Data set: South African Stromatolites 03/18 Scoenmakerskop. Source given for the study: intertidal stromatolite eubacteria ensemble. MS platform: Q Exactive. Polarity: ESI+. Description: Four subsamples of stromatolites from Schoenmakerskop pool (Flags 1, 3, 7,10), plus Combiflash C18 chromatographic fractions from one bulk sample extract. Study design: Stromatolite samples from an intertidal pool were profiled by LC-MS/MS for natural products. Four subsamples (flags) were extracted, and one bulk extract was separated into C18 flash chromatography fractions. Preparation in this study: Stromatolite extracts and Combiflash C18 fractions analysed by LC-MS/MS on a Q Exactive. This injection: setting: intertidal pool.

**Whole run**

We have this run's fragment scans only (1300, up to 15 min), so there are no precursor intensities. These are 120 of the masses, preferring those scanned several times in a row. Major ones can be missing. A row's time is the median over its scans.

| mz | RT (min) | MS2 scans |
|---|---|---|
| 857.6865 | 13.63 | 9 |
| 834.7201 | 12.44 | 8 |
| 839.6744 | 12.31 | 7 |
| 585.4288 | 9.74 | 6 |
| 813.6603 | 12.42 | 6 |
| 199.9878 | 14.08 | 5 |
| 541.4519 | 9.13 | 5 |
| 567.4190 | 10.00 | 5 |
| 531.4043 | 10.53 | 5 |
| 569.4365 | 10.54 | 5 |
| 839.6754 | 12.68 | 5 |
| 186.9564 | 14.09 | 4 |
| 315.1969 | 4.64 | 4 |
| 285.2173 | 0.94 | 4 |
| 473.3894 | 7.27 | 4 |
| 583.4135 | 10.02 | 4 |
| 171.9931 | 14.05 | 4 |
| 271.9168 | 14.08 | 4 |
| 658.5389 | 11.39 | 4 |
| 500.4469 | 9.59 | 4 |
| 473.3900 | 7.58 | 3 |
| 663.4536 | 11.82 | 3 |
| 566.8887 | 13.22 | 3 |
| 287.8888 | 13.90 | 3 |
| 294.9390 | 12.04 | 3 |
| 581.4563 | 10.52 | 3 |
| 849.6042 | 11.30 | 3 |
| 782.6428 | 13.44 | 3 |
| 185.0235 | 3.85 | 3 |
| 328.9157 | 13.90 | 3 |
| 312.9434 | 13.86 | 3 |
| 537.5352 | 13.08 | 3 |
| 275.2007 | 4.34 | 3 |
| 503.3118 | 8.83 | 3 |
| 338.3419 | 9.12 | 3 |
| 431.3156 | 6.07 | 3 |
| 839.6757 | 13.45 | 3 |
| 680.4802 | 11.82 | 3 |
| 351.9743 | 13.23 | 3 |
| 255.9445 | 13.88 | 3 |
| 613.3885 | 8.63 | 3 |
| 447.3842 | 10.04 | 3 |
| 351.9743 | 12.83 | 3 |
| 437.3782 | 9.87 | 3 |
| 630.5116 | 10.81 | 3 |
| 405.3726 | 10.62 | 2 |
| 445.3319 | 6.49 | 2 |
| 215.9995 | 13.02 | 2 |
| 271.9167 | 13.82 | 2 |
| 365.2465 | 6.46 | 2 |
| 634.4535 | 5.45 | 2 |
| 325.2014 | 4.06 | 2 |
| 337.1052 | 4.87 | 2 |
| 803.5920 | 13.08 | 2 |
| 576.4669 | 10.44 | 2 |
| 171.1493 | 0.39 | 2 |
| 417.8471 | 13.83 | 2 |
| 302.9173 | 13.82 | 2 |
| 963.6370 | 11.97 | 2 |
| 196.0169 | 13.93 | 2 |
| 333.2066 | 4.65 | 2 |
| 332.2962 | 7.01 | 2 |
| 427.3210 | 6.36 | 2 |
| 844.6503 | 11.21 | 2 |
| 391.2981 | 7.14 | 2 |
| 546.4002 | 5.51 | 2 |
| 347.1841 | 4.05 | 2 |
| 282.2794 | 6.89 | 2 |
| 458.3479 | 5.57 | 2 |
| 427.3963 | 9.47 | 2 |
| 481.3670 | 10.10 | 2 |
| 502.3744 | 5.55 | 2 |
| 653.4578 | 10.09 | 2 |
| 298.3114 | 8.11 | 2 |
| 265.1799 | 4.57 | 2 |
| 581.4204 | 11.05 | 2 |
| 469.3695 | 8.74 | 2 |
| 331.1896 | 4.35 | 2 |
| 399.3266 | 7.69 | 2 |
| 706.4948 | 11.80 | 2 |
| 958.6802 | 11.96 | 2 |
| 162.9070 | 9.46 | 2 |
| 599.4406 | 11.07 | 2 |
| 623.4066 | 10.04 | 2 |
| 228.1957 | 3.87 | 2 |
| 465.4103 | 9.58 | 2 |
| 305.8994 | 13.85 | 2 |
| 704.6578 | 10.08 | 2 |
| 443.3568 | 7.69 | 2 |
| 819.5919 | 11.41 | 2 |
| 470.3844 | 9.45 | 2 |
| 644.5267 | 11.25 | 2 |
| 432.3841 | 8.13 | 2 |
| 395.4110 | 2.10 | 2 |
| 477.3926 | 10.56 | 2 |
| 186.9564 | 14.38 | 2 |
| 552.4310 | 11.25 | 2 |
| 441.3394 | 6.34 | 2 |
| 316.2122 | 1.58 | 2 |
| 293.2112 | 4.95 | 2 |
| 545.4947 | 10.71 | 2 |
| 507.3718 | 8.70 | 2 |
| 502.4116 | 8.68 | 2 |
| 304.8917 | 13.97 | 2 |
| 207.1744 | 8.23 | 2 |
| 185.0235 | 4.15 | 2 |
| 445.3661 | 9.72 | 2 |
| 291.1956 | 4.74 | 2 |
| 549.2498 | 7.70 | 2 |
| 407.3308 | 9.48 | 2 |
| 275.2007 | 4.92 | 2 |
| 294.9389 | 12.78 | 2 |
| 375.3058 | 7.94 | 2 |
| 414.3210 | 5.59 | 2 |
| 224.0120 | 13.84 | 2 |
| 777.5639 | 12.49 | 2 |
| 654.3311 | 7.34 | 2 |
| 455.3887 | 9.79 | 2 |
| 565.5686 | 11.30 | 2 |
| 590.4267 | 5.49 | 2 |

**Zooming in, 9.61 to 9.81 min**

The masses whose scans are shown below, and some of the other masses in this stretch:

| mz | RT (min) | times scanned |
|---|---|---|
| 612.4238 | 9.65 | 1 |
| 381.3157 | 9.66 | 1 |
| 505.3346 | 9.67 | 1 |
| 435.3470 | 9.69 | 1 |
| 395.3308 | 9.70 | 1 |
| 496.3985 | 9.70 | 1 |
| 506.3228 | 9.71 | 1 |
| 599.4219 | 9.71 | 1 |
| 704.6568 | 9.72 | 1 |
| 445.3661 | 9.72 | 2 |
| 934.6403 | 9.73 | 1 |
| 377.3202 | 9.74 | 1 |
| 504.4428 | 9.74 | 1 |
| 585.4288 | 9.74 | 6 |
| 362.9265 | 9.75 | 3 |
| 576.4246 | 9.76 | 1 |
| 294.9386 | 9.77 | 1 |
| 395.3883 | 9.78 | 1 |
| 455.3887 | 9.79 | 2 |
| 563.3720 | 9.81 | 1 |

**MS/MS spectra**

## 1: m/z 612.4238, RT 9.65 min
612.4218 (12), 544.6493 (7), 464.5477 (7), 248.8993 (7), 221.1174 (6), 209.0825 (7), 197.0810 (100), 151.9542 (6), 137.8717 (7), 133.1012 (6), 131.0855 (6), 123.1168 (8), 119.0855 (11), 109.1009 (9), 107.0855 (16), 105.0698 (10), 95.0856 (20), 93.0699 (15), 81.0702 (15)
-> Ion formula probably C37H58NO6+. A better scan would help confirm this. (p = 0.73).
Peak formulas, by exact mass: 612.4218: C37H58NO6+ (precursor); 221.1174: C13H17O3+; 197.0810: C10H13O4+; 133.1012: C10H13+; 131.0855: C10H11+; 123.1168: C9H15+; 119.0855: C9H11+; 109.1009: C8H13+; 107.0855: C8H11+; 105.0698: C8H9+; 95.0856: C7H11+; 93.0699: C7H9+; 81.0702: C6H9+

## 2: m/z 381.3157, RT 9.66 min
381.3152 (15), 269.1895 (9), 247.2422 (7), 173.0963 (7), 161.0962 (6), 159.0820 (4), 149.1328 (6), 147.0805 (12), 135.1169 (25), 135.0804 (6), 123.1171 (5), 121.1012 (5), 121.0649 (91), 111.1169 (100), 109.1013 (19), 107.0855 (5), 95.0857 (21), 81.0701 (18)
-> Composition C27H41O+; not identified further. (p = 1.00). Class: Steroids and steroid derivatives.
Peak formulas, by exact mass: 381.3152: C27H41O+ (precursor); 269.1895: C19H25O+; 247.2422: C18H31+; 173.0963: C12H13O+; 161.0962: C11H13O+; 149.1328: C11H17+; 147.0805: C10H11O+; 135.1169: C10H15+; 135.0804: C9H11O+; 123.1171: C9H15+; 121.1012: C9H13+; 121.0649: C8H9O+; 111.1169: C8H15+; 109.1013: C8H13+; 107.0855: C8H11+; 95.0857: C7H11+; 81.0701: C6H9+

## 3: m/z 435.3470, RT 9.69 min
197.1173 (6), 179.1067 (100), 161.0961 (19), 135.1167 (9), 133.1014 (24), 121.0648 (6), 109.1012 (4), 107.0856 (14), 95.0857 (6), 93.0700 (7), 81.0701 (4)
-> Tentatively 3-O-palmitoylloliolide, CCCCCCCCCCCCCCCC(=O)OC1CC(C)(C)C2=CC(=O)OC2(C)C1 or a related isomer (C27H46O4, [M+H]+). (p = 0.51).
Peak formulas, by exact mass: 197.1173: C11H17O3+; 179.1067: C11H15O2+; 161.0961: C11H13O+; 135.1167: C10H15+; 133.1014: C10H13+; 121.0648: C8H9O+; 109.1012: C8H13+; 107.0856: C8H11+; 95.0857: C7H11+; 93.0700: C7H9+; 81.0701: C6H9+

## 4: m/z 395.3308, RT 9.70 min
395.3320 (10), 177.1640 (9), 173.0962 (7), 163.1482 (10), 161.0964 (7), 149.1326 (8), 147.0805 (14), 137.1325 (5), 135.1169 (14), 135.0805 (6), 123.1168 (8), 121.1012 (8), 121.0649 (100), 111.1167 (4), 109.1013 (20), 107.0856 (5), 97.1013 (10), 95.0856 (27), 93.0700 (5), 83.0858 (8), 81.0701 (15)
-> Ion C28H43O+, likely [M+H]+ of C28H42O; structure open. (p = 0.74). Class: Steroids and steroid derivatives.
Chance of each structure for C28H42O [M+H]+: 18% 24-methylenecholesta-1,4-dien-3-one, C=C(CCC(C)C1CCC2C3CCC4=CC(=O)C=CC4(C)C3CCC12C)C(C)C; 82% not listed
Peak formulas, by exact mass: 395.3320: C28H43O+ (precursor); 177.1640: C13H21+; 173.0962: C12H13O+; 163.1482: C12H19+; 161.0964: C11H13O+; 149.1326: C11H17+; 147.0805: C10H11O+; 137.1325: C10H17+; 135.1169: C10H15+; 135.0805: C9H11O+; 123.1168: C9H15+; 121.1012: C9H13+; 121.0649: C8H9O+; 111.1167: C8H15+; 109.1013: C8H13+; 107.0856: C8H11+; 97.1013: C7H13+; 95.0856: C7H11+; 93.0700: C7H9+; 83.0858: C6H11+; 81.0701: C6H9+

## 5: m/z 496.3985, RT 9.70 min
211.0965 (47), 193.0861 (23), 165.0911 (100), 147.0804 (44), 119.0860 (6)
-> Ion C29H54NO5+, likely [M+NH4]+ of C29H50O5; structure open. A better scan would help confirm this. (p = 0.86).
Peak formulas, by exact mass: 211.0965: C11H15O4+; 193.0861: C11H13O3+; 165.0911: C10H13O2+; 147.0804: C10H11O+; 119.0860: C9H11+

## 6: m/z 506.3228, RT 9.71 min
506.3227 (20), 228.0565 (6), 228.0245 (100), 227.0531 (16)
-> Candidate ion formulas, none certain: C27H44N3O6+ 0.23. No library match.

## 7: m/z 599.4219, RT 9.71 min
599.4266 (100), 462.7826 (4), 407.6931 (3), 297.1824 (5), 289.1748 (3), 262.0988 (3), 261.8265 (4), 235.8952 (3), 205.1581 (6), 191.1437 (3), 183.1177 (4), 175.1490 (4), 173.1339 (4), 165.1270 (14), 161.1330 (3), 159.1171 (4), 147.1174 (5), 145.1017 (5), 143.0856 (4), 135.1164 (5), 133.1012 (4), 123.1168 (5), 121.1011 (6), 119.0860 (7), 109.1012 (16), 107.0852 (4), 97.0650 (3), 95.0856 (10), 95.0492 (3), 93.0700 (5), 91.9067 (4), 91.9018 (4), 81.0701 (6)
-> Fragments with one fitting formula: 161.1330 C12H17+, 159.1171 C12H15+, 147.1174 C11H15+, 145.1017 C11H13+, 143.0856 C11H11+, 135.1164 C10H15+, 133.1012 C10H13+, 123.1168 C9H15+, 121.1011 C9H13+, 119.0860 C9H11+, 109.1012 C8H13+, 107.0852 C8H11+, 97.0650 C6H9O+, 95.0856 C7H11+, 95.0492 C6H7O+, 93.0700 C7H9+, 81.0701 C6H9+. Candidate ion formulas, none certain: C39H55N2O3+ 0.21. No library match.

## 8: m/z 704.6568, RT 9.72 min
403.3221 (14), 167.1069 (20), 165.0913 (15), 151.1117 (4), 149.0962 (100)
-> Candidate ion formulas, none certain: C45H86NO4+ 0.77. Assuming C45H86NO4+: peaks explained: 167.1069 C10H15O2+, 165.0913 C10H13O2+, 151.1117 C10H15O+, 149.0962 C10H13O+. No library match.

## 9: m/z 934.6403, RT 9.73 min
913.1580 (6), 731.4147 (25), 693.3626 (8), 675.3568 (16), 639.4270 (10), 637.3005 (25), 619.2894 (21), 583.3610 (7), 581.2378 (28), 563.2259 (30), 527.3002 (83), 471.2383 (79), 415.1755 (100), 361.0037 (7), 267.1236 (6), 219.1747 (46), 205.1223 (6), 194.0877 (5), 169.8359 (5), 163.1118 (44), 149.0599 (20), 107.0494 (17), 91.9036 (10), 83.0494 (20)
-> [M+NH4]+ of C56H84O10, probably CC(C)(C)c1cc(CCC(=O)OCC(CO)(COC(=O)CCc2cc(C(C)(C)C)c(O)c(C(C)(C)C)c2)COC(=O)CCc2cc(C(C)(C)C)c(O)c(C(C)(C)C)c2)cc(C(C)(C)C)c1O. (p = 0.74).
Chance of each structure for C56H84O10 [M+NH4]+: 74% CC(C)(C)c1cc(CCC(=O)OCC(CO)(COC(=O)CCc2cc(C(C)(C)C)c(O)c(C(C)(C)C)c2)COC(=O)CCc2cc(C(C)(C)C)c(O)c(C(C)(C)C)c2)cc(C(C)(C)C)c1O; 26% not listed
Peak formulas, by exact mass: 693.3626: C40H53O10+; 639.4270: C39H59O7+; 637.3005: C36H45O10+; 583.3610: C35H51O7+; 581.2378: C32H37O10+; 527.3002: C31H43O7+; 471.2383: C27H35O7+; 415.1755: C23H27O7+; 267.1236: C14H19O5+; 219.1747: C15H23O+ (*Cc1cc(C(C)(C)C)c(O)c(C(C)(C)C)c1); 205.1223: C13H17O2+; 163.1118: C11H15O+; 149.0599: C9H9O2+; 107.0494: C7H7O+ hydroxybenzyl; 83.0494: C5H7O+

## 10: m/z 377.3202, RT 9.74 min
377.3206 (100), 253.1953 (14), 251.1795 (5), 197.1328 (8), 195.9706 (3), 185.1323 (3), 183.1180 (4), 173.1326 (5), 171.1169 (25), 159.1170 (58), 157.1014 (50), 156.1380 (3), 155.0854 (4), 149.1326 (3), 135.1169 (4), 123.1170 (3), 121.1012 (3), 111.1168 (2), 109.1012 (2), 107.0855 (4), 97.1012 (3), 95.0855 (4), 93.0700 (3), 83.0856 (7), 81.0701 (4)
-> Composition C28H41+; not identified further. (p = 0.99).
Chance of each structure for C28H44O2 [M+H-2H2O]+: 6% CC1=C(C=CC2=CCCC3(C)C2CCC3C(C)C=CC(C)C(C)C)CC(O)CC1O; 5% CC(C)C(C)C=CC(C)C1CCC2C3=C(CCC21C)C1(C)CCC(O)CC1(O)C=C3 (in silico); 89% not listed
Peak formulas, by exact mass: 377.3206: C28H41+ (precursor); 253.1953: C19H25+; 251.1795: C19H23+; 197.1328: C15H17+; 185.1323: C14H17+; 173.1326: C13H17+; 171.1169: C13H15+; 159.1170: C12H15+; 157.1014: C12H13+; 155.0854: C12H11+; 149.1326: C11H17+; 135.1169: C10H15+; 123.1170: C9H15+; 121.1012: C9H13+; 111.1168: C8H15+; 109.1012: C8H13+; 107.0855: C8H11+; 97.1012: C7H13+; 95.0855: C7H11+; 93.0700: C7H9+; 83.0856: C6H11+; 81.0701: C6H9+

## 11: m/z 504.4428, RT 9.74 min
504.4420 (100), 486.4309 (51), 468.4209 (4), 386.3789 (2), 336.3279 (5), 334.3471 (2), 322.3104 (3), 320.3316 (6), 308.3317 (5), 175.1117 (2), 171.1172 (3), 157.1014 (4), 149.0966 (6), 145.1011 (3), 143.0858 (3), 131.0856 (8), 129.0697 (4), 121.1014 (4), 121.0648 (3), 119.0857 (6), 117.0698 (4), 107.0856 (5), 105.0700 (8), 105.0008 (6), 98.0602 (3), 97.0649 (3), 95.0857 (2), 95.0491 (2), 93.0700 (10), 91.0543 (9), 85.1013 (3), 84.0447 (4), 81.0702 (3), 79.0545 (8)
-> Ion formula probably C32H58NO3+. (p = 0.55).
Peak formulas, by exact mass: 504.4420: C32H58NO3+ (precursor); 486.4309: C32H56NO2+; 468.4209: C32H54NO+; 386.3789: C27H48N+; 336.3279: C22H42NO+; 334.3471: C23H44N+; 322.3104: C21H40NO+; 320.3316: C22H42N+; 308.3317: C21H42N+; 175.1117: C12H15O+; 171.1172: C13H15+; 157.1014: C12H13+; 149.0966: C10H13O+; 145.1011: C11H13+; 143.0858: C11H11+; 131.0856: C10H11+; 129.0697: C10H9+; 121.1014: C9H13+; 121.0648: C8H9O+; 119.0857: C9H11+; 117.0698: C9H9+; 107.0856: C8H11+; 105.0700: C8H9+; 98.0602: C5H8NO+; 97.0649: C6H9O+; 95.0857: C7H11+; 95.0491: C6H7O+; 93.0700: C7H9+; 91.0543: C7H7+; 85.1013: C6H13+; 84.0447: C4H6NO+; 81.0702: C6H9+; 79.0545: C6H7+

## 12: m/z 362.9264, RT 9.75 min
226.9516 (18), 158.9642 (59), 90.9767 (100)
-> Likely salt cluster ion. (p = 0.80)

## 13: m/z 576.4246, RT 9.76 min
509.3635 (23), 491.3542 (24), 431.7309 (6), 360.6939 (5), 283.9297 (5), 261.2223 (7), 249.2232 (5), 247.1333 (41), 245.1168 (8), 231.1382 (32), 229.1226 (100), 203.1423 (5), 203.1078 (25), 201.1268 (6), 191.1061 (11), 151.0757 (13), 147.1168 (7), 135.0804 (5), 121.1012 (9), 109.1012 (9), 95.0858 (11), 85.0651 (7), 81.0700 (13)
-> Ion formula probably C32H59NNaO6+. Another ion of the same compound would help confirm this. (p = 0.89).
Peak formulas, by exact mass: 261.2223: C18H29O+; 247.1333: C15H19O3+; 245.1168: C15H17O3+; 231.1382: C15H19O2+; 229.1226: C15H17O2+; 203.1423: C14H19O+; 203.1078: C13H15O2+; 201.1268: C14H17O+; 191.1061: C12H15O2+; 151.0757: C9H11O2+; 147.1168: C11H15+; 135.0804: C9H11O+; 121.1012: C9H13+; 109.1012: C8H13+; 95.0858: C7H11+; 85.0651: C5H9O+; 81.0700: C6H9+

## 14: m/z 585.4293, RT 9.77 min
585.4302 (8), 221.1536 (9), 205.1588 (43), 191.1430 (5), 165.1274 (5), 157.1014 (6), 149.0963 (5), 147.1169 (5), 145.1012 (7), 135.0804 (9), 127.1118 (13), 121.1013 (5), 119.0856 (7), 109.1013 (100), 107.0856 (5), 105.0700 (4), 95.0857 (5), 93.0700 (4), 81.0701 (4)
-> Composition C40H57O3+; not identified further. (p = 0.99). Class: Prenol lipids.
Peak formulas, by exact mass: 585.4302: C40H57O3+ (precursor); 221.1536: C14H21O2+; 205.1588: C14H21O+; 191.1430: C13H19O+; 165.1274: C11H17O+; 157.1014: C12H13+; 149.0963: C10H13O+; 147.1169: C11H15+; 145.1012: C11H13+; 135.0804: C9H11O+; 127.1118: C8H15O+; 121.1013: C9H13+; 119.0856: C9H11+; 109.1013: C8H13+; 107.0856: C8H11+; 105.0700: C8H9+; 95.0857: C7H11+; 93.0700: C7H9+; 81.0701: C6H9+

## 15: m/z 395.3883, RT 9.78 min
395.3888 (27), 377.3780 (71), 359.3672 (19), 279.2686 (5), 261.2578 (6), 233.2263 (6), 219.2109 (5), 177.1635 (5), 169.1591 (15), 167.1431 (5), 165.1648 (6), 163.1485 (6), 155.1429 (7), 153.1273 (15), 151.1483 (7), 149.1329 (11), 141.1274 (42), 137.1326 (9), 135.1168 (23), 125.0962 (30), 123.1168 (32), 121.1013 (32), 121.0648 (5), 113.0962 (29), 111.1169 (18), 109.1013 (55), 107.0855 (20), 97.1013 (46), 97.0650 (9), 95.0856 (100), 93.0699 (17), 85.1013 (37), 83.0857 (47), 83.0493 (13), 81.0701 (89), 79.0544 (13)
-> Composition C26H51O2+; not identified further. (p = 1.00).
Peak formulas, by exact mass: 395.3888: C26H51O2+ (precursor); 377.3780: C26H49O+; 359.3672: C26H47+; 279.2686: C19H35O+; 177.1635: C13H21+; 169.1591: C11H21O+; 167.1431: C11H19O+; 165.1648: C12H21+; 163.1485: C12H19+; 155.1429: C10H19O+; 153.1273: C10H17O+; 151.1483: C11H19+; 149.1329: C11H17+; 141.1274: C9H17O+; 137.1326: C10H17+; 135.1168: C10H15+; 125.0962: C8H13O+; 123.1168: C9H15+; 121.1013: C9H13+; 113.0962: C7H13O+; 111.1169: C8H15+; 109.1013: C8H13+; 107.0855: C8H11+; 97.1013: C7H13+; 97.0650: C6H9O+; 95.0856: C7H11+; 93.0699: C7H9+; 85.1013: C6H13+; 83.0857: C6H11+; 83.0493: C5H7O+; 81.0701: C6H9+; 79.0544: C6H7+

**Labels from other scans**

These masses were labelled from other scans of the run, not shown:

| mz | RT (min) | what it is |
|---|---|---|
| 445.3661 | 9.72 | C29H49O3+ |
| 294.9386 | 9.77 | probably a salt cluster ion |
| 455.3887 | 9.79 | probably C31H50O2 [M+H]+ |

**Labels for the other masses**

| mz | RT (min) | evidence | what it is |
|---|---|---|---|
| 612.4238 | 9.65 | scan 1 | tentatively C37H58NO6+ |
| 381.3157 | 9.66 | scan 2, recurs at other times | C27H41O+ (perhaps background, or a peak's tail) |
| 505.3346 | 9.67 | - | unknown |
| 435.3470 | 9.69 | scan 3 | tentatively 3-O-palmitoylloliolide or an isomer, C27H46O4 [M+H]+ |
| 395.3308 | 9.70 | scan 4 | probably C28H42O [M+H]+ |
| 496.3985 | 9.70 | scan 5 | probably C29H50O5 [M+NH4]+ |
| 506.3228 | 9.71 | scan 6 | unknown |
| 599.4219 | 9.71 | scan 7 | unknown |
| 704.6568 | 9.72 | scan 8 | unknown |
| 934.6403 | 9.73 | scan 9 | likely CC(C)(C)c1cc(CCC(=O)OCC(CO)(COC(=O)CCc2cc(C(C)(C)C)c(O)c(C(C)(C)C)c2)COC(=O)CCc2cc(C(C)(C)C)c(O)c(C(C)(C)C)c2)cc(C(C)(C)C)c1O, C56H84O10 [M+NH4]+, usually a lab contaminant |
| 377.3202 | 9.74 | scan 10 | C28H41+ |
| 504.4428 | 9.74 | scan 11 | tentatively C32H58NO3+ |
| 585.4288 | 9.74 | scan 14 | C40H57O3+ |
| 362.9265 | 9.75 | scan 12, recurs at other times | probably a salt cluster ion (perhaps background, or a peak's tail) |
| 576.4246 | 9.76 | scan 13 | tentatively C32H59NNaO6+ |
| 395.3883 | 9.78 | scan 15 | C26H51O2+ |
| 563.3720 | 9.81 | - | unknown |